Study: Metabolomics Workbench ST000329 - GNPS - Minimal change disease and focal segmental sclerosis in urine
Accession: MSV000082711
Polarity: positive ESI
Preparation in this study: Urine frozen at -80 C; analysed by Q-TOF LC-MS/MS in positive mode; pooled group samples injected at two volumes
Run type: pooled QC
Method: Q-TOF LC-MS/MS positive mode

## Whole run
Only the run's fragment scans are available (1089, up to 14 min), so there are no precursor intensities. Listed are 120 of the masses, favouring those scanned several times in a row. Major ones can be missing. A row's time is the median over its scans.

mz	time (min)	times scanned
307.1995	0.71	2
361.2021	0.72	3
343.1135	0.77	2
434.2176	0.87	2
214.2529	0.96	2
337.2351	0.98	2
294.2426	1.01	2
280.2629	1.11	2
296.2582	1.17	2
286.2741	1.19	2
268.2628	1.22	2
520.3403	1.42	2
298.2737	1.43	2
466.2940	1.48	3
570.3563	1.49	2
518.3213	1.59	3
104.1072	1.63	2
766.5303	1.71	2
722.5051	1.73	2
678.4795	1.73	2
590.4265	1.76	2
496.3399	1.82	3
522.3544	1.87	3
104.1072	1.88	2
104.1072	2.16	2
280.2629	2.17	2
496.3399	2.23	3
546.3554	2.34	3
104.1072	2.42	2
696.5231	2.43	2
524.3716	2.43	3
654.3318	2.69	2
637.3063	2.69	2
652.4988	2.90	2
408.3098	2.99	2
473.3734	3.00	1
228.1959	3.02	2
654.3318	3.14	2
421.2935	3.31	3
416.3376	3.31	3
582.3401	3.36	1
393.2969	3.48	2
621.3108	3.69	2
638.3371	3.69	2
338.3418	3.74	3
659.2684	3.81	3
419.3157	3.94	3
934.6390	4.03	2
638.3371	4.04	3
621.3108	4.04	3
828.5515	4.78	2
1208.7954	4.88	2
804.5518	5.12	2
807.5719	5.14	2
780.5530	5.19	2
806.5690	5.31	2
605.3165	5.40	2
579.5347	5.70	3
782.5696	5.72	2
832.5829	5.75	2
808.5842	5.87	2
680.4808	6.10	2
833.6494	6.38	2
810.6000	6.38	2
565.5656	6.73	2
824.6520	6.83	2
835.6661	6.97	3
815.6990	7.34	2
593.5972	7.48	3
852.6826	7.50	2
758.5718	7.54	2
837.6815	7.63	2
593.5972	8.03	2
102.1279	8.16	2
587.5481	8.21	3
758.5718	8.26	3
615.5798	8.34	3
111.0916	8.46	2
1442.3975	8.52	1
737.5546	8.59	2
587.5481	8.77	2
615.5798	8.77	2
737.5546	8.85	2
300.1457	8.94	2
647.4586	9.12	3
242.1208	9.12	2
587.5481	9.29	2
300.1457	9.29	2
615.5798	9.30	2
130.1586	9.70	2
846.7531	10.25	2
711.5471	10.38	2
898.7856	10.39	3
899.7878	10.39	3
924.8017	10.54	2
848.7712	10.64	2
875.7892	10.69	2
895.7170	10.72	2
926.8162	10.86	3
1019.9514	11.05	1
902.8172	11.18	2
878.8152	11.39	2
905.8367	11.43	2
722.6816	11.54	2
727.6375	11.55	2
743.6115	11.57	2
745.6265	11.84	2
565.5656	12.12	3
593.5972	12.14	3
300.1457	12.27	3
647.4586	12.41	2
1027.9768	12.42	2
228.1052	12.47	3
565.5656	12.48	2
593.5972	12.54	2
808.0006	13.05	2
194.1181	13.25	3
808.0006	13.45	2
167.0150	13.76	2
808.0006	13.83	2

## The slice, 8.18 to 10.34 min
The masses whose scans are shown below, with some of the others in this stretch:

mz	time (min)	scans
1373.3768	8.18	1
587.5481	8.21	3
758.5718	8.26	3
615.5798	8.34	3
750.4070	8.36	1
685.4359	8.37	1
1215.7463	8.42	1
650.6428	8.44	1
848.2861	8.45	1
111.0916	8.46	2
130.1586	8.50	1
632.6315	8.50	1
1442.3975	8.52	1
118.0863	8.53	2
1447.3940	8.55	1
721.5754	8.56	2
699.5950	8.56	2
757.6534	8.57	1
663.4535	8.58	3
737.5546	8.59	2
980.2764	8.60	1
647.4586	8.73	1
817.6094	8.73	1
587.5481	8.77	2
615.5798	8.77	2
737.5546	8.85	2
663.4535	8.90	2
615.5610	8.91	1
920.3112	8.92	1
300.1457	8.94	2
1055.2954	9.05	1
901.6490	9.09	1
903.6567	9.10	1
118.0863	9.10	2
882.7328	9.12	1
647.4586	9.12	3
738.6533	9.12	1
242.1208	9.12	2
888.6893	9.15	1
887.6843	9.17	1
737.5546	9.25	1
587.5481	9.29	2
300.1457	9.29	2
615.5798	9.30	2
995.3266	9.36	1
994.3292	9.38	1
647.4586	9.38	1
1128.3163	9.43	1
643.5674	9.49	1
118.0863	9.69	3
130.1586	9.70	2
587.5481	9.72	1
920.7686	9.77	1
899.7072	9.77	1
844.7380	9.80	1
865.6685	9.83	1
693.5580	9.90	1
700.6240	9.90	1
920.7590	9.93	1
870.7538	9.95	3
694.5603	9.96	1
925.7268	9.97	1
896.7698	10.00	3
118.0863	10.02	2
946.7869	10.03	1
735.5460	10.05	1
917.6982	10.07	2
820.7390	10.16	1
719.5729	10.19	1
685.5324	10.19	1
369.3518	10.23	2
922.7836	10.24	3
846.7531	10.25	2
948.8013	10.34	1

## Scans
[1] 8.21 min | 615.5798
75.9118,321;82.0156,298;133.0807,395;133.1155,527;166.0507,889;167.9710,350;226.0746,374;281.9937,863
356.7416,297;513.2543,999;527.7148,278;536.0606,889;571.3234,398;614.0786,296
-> Best ion formula, uncertain: C38H76N2NaO2+. Another ion of the same compound would help confirm this.

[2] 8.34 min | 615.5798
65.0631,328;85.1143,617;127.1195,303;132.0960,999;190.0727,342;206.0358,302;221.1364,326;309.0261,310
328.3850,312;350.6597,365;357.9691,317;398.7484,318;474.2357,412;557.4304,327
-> Best ion formula, uncertain: C38H76N2NaO2+. Another ion of the same compound would help confirm this.

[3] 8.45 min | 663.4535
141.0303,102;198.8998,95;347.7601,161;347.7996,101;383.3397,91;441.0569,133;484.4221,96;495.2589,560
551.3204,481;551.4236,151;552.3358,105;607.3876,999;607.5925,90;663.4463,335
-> [M+H]+ of C42H63O4P; a weak lead is Tris(2,4-di-tert-butylphenyl)phosphate, CC(C)(C)c1ccc(OP(=O)(Oc2ccc(C(C)(C)C)cc2C(C)(C)C)Oc2ccc(C(C)(C)C)cc2C(C)(C)C)c(C(C)(C)C)c1 or something close to it.

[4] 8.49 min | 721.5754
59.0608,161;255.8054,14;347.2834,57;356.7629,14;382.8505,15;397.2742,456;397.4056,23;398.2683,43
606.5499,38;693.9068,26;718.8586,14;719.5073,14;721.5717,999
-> Best ion formula, uncertain: C42H82NaO5S+. Another ion of the same compound would help confirm this. Confidence 0.67.

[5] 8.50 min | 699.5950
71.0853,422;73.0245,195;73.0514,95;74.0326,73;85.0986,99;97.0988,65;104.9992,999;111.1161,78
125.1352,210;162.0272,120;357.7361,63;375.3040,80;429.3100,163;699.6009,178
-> Best ion formula, uncertain: C42H83O5S+. A better scan would help confirm this. Confidence 0.71.
Structure candidates for C42H82O5S [M+H]+, most likely first:
  octadecyl 3-(3-octadecoxy-3-oxopropyl)sulfinylpropanoate, CCCCCCCCCCCCCCCCCCOC(=O)CCS(=O)CCC(=O)OCCCCCCCCCCCCCCCCCC (17%)
  not listed (83%)
Peaks:
  111.1161: C8H15+
  104.9992: C3H5O2S+
  71.0853: C5H11+

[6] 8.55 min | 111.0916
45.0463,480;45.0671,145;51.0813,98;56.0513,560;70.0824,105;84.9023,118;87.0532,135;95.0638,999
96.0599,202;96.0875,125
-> Best ion formula, uncertain: C6H11N2+. Some main peaks are unassigned, so the spectrum may be mixed.

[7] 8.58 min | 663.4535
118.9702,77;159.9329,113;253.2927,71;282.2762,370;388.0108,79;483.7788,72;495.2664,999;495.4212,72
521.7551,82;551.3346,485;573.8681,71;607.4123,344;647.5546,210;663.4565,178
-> Composition C42H64O4P+; not identified further. A better scan would help confirm this.

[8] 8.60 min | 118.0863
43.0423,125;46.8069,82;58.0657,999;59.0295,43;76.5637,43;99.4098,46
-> Composition C5H12NO2+; not identified further. Confidence 1.00.
Peaks:
  58.0657: C3H8N+ loss of C2H4O2

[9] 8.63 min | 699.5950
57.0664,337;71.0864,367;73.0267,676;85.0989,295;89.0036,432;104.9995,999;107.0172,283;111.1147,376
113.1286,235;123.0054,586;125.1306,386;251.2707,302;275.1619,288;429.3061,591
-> Best ion formula, uncertain: C42H83O5S+. A better scan would help confirm this. Some main peaks are unassigned, so the spectrum may be mixed.

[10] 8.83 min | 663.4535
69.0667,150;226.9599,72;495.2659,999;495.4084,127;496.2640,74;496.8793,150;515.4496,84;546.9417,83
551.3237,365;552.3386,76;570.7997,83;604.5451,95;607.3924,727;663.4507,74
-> [M+H]+ of C42H63O4P; a weak lead is Tris(2,4-di-tert-butylphenyl)phosphate, CC(C)(C)c1ccc(OP(=O)(Oc2ccc(C(C)(C)C)cc2C(C)(C)C)Oc2ccc(C(C)(C)C)cc2C(C)(C)C)c(C(C)(C)C)c1 or something close to it. Confidence 0.56.
Structure candidates for C42H63O4P [M+H]+, most likely first:
  Tris(2,4-di-tert-butylphenyl)phosphate, CC(C)(C)c1ccc(OP(=O)(Oc2ccc(C(C)(C)C)cc2C(C)(C)C)Oc2ccc(C(C)(C)C)cc2C(C)(C)C)c(C(C)(C)C)c1 (34%)
  tris(2,3-ditert-butylphenyl) phosphate, CC(C)(C)c1cccc(OP(=O)(Oc2cccc(C(C)(C)C)c2C(C)(C)C)Oc2cccc(C(C)(C)C)c2C(C)(C)C)c1C(C)(C)C (4%)
  not listed (62%)
Peaks:
  663.4507: precursor
  551.3237: C34H48O4P+
  495.2659: C30H40O4P+

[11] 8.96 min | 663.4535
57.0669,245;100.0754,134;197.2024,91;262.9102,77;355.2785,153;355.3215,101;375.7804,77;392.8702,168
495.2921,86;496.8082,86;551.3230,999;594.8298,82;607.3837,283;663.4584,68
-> Best ion formula, uncertain: C42H64O4P+.

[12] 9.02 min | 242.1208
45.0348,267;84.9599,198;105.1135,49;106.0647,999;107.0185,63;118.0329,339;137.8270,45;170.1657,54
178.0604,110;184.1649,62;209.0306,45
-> Best ion formula, uncertain: C12H20NO2S+. Confidence 0.62.
Peaks:
  106.0647: C7H8N+

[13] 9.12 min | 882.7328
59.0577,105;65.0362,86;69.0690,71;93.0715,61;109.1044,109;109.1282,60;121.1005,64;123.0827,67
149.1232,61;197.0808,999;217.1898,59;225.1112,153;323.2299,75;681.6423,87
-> Likely formula C59H92O4 ([M+NH4]+, ion C59H96NO4+). Confidence 0.98.
Structure candidates for C59H92O4 [M+NH4]+, most likely first:
  Ubiquinol, COc1c(O)c(C)c(CC=C(C)CCC=C(C)CCC=C(C)CCC=C(C)CCC=C(C)CCC=C(C)CCC=C(C)CCC=C(C)CCC=C(C)CCC=C(C)C)c(O)c1OC (46%)
  not listed (54%)
Peaks:
  225.1112: C12H17O4+
  197.0808: C10H13O4+
  121.1005: C9H13+
  69.0690: C5H9+

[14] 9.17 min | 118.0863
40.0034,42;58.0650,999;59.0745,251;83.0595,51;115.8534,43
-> Composition C5H12NO2+; not identified further. Confidence 1.00.
Peaks:
  58.0650: C3H8N+ loss of C2H4O2

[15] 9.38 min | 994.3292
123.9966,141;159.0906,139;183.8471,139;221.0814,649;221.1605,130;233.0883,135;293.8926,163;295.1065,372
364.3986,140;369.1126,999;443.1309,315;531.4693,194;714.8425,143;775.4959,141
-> Fragments with one fitting formula: 159.0906 C10H11N2+. Formula: undetermined. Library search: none.

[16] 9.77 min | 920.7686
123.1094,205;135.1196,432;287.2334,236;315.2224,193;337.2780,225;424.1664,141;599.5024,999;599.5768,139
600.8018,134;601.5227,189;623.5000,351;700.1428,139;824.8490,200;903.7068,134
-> Level 3: TG 56:8 | C59H98O6 | [M+NH4]+.
Peaks:
  623.5000: C41H67O4+
  599.5024: C39H67O4+

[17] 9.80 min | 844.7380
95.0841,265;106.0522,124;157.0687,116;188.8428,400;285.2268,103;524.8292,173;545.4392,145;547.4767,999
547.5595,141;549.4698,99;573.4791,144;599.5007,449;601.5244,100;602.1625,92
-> Composition C53H98NO6+; not identified further. Confidence 0.99. Likely class: Glycerolipids.
Peaks:
  599.5007: C39H67O4+
  545.4392: C34H59NO4+•

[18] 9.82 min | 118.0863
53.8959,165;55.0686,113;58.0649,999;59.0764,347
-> Composition C5H12NO2+; not identified further. Confidence 1.00.
Peaks:
  58.0649: C3H8N+ loss of C2H4O2

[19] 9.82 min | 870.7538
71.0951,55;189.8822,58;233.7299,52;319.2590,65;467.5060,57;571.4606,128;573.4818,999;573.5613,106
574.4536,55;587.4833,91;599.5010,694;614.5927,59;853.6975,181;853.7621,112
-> Level 3: TG 52:5 | C55H96O6 | [M+NH4]+.
Peaks:
  599.5010: C39H67O4+

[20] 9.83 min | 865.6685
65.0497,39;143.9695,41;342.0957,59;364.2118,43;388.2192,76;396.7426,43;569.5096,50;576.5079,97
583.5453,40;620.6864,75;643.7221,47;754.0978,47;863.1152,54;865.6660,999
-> Composition C53H94KO6+; not identified further. Another ion of the same compound would help confirm this.

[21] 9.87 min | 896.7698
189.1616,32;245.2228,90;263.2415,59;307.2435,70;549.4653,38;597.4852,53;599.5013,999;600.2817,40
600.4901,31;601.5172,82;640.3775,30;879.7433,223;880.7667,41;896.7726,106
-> [M+NH4]+ of TG 54:6, C57H98O6 (rule-based lipid annotation).
Peaks:
  896.7726: precursor
  879.7433: C57H99O6+ loss of NH3
  601.5172: C39H69O4+
  599.5013: C39H67O4+
  597.4852: C39H65O4+

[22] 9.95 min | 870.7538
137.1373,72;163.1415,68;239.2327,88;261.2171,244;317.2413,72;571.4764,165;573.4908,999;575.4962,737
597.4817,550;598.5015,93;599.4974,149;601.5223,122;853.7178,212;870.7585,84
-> Composition C55H100NO6+; not identified further. A better scan would help confirm this.

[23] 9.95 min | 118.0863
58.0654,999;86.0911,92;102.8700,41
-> Composition C5H12NO2+; not identified further. Confidence 0.99.
Peaks:
  58.0654: C3H8N+ loss of C2H4O2

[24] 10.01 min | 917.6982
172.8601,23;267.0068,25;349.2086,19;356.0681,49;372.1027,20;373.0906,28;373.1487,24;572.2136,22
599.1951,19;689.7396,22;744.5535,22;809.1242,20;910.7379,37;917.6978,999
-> Elutes with scan 21, and the two masses fit one molecule, C57H98O6, as [M+NH4]+ there and [M+K]+ here. That would make the ion C57H98KO6+.

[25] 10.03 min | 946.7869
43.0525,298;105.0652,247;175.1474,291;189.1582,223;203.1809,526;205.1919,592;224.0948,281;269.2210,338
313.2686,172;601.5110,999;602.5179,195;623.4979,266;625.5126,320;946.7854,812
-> Best ion formula, uncertain: C61H104NO6+.

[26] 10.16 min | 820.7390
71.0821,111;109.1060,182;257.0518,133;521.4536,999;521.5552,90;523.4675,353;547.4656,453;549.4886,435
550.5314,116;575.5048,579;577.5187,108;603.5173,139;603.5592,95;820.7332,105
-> [M+NH4]+ of TG 48:2, C51H94O6 (rule-based lipid annotation). Sum composition; the individual chains are not resolved.
Peaks:
  820.7332: precursor
  603.5173: C38H69NO4+•
  577.5187: C37H69O4+
  523.4675: C33H63O4+
  521.4536: C33H61O4+

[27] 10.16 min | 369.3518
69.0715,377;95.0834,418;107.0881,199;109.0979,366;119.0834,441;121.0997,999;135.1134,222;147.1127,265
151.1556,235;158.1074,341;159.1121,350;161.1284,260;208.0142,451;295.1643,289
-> Best ion formula, uncertain: C27H45+. Some main peaks are unassigned, so the spectrum may be mixed.

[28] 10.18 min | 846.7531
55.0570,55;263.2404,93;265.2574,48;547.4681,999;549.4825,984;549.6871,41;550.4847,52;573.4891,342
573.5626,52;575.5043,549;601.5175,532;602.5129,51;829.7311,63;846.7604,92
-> Level 3: TG 50:3 | C53H96O6 | [M+NH4]+.
Peaks:
  846.7604: precursor
  602.5129: C38H68NO4+
  601.5175: C39H69O4+
  549.4825: C35H65O4+
  547.4681: C35H63O4+

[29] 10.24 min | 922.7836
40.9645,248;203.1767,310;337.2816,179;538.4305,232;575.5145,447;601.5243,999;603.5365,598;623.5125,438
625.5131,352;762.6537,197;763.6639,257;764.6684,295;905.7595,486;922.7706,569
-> Composition C59H104NO6+; not identified further. Confidence 0.92. Likely class: Glycerolipids.
Peaks:
  905.7595: C59H101O6+ loss of NH3
  763.6639: C47H89NO6+•
  762.6537: C47H88NO6+
  625.5131: C41H69O4+
  603.5365: C42H69NO+•
  575.5145: C41H67O+

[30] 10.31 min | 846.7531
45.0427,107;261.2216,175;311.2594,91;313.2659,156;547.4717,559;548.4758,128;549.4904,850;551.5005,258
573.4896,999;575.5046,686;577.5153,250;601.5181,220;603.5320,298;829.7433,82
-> Lipid: TG 50:3 (C53H96O6, [M+NH4]+). Only the total of carbons and double bonds is known.
Peaks:
  603.5320: C39H71O4+
  601.5181: C39H69O4+
  577.5153: C37H69O4+
  551.5005: C35H67O4+
  547.4717: C35H63O4+

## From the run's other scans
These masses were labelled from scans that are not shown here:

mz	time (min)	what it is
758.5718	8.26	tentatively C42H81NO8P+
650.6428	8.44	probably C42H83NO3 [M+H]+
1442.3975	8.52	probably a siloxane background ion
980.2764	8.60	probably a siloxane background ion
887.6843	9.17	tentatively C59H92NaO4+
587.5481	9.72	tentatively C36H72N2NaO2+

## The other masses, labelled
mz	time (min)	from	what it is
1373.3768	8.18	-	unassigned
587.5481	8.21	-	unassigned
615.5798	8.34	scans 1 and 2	tentatively C38H76N2NaO2+
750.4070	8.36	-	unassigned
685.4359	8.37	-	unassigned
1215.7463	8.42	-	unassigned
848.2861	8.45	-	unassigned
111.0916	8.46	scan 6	tentatively C6H11N2+ (the spectrum may be mixed)
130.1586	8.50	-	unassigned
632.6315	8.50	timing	probably [M+H-H2O]+ of the molecule that gives 650.6428 (C42H83NO3)
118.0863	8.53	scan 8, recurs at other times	C5H12NO2+ (perhaps background, or a peak's tail)
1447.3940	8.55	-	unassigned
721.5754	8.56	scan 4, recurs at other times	tentatively C42H82NaO5S+ (perhaps background, or a peak's tail)
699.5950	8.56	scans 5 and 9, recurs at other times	tentatively C42H83O5S+ (perhaps background, or a peak's tail)
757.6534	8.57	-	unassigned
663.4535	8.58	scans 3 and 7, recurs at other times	tentatively Tris(2,4-di-tert-butylphenyl)phosphate or an isomer, C42H63O4P [M+H]+, usually a lab contaminant (perhaps background, or a peak's tail)
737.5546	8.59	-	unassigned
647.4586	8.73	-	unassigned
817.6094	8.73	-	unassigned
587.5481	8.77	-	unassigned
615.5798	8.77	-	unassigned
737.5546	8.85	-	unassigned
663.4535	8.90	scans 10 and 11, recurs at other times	tentatively Tris(2,4-di-tert-butylphenyl)phosphate or an isomer, C42H63O4P [M+H]+, usually a lab contaminant (perhaps background, or a peak's tail)
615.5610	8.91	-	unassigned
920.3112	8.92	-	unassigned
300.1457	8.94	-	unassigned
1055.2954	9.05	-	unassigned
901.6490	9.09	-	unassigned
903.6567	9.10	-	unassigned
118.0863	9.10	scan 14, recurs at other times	C5H12NO2+ (perhaps background, or a peak's tail)
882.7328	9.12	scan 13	probably C59H92O4 [M+NH4]+
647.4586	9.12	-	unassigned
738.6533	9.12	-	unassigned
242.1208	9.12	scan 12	tentatively C12H20NO2S+
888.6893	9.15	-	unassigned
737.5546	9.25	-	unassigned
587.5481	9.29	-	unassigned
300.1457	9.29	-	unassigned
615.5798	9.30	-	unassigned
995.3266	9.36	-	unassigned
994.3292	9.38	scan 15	unassigned
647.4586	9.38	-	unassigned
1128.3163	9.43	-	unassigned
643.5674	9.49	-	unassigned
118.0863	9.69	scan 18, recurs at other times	C5H12NO2+ (perhaps background, or a peak's tail)
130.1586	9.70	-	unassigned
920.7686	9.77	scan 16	TG 56:8, C59H98O6 [M+NH4]+
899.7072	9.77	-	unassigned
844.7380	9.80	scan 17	C53H98NO6+
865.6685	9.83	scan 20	probably C53H94KO6+
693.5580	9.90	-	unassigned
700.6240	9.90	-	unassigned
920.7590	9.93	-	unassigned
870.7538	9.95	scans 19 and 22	TG 52:5, C55H96O6 [M+NH4]+
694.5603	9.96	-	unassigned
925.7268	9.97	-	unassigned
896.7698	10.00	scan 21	TG 54:6, C57H98O6 [M+NH4]+
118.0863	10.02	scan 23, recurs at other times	C5H12NO2+ (perhaps background, or a peak's tail)
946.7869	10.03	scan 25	tentatively C61H104NO6+
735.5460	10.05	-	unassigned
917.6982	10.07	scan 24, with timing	probably [M+K]+ of the molecule that gives 896.7698 (TG 54:6)
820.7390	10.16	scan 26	TG 48:2, C51H94O6 [M+NH4]+
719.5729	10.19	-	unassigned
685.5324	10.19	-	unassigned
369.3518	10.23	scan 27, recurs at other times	tentatively C27H45+ (the spectrum may be mixed) (perhaps background, or a peak's tail)
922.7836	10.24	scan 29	C59H104NO6+
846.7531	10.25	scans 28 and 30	TG 50:3, C53H96O6 [M+NH4]+
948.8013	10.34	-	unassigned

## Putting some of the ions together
- At 8.44 min, 2 masses probably come from one molecule, C42H83NO3: 650.6428 [M+H]+ and 632.6315 [M+H-H2O]+.
- At 10.00 min, 2 masses probably come from one molecule, TG 54:6 (C57H98O6): 896.7698 [M+NH4]+ and 917.6982 [M+K]+.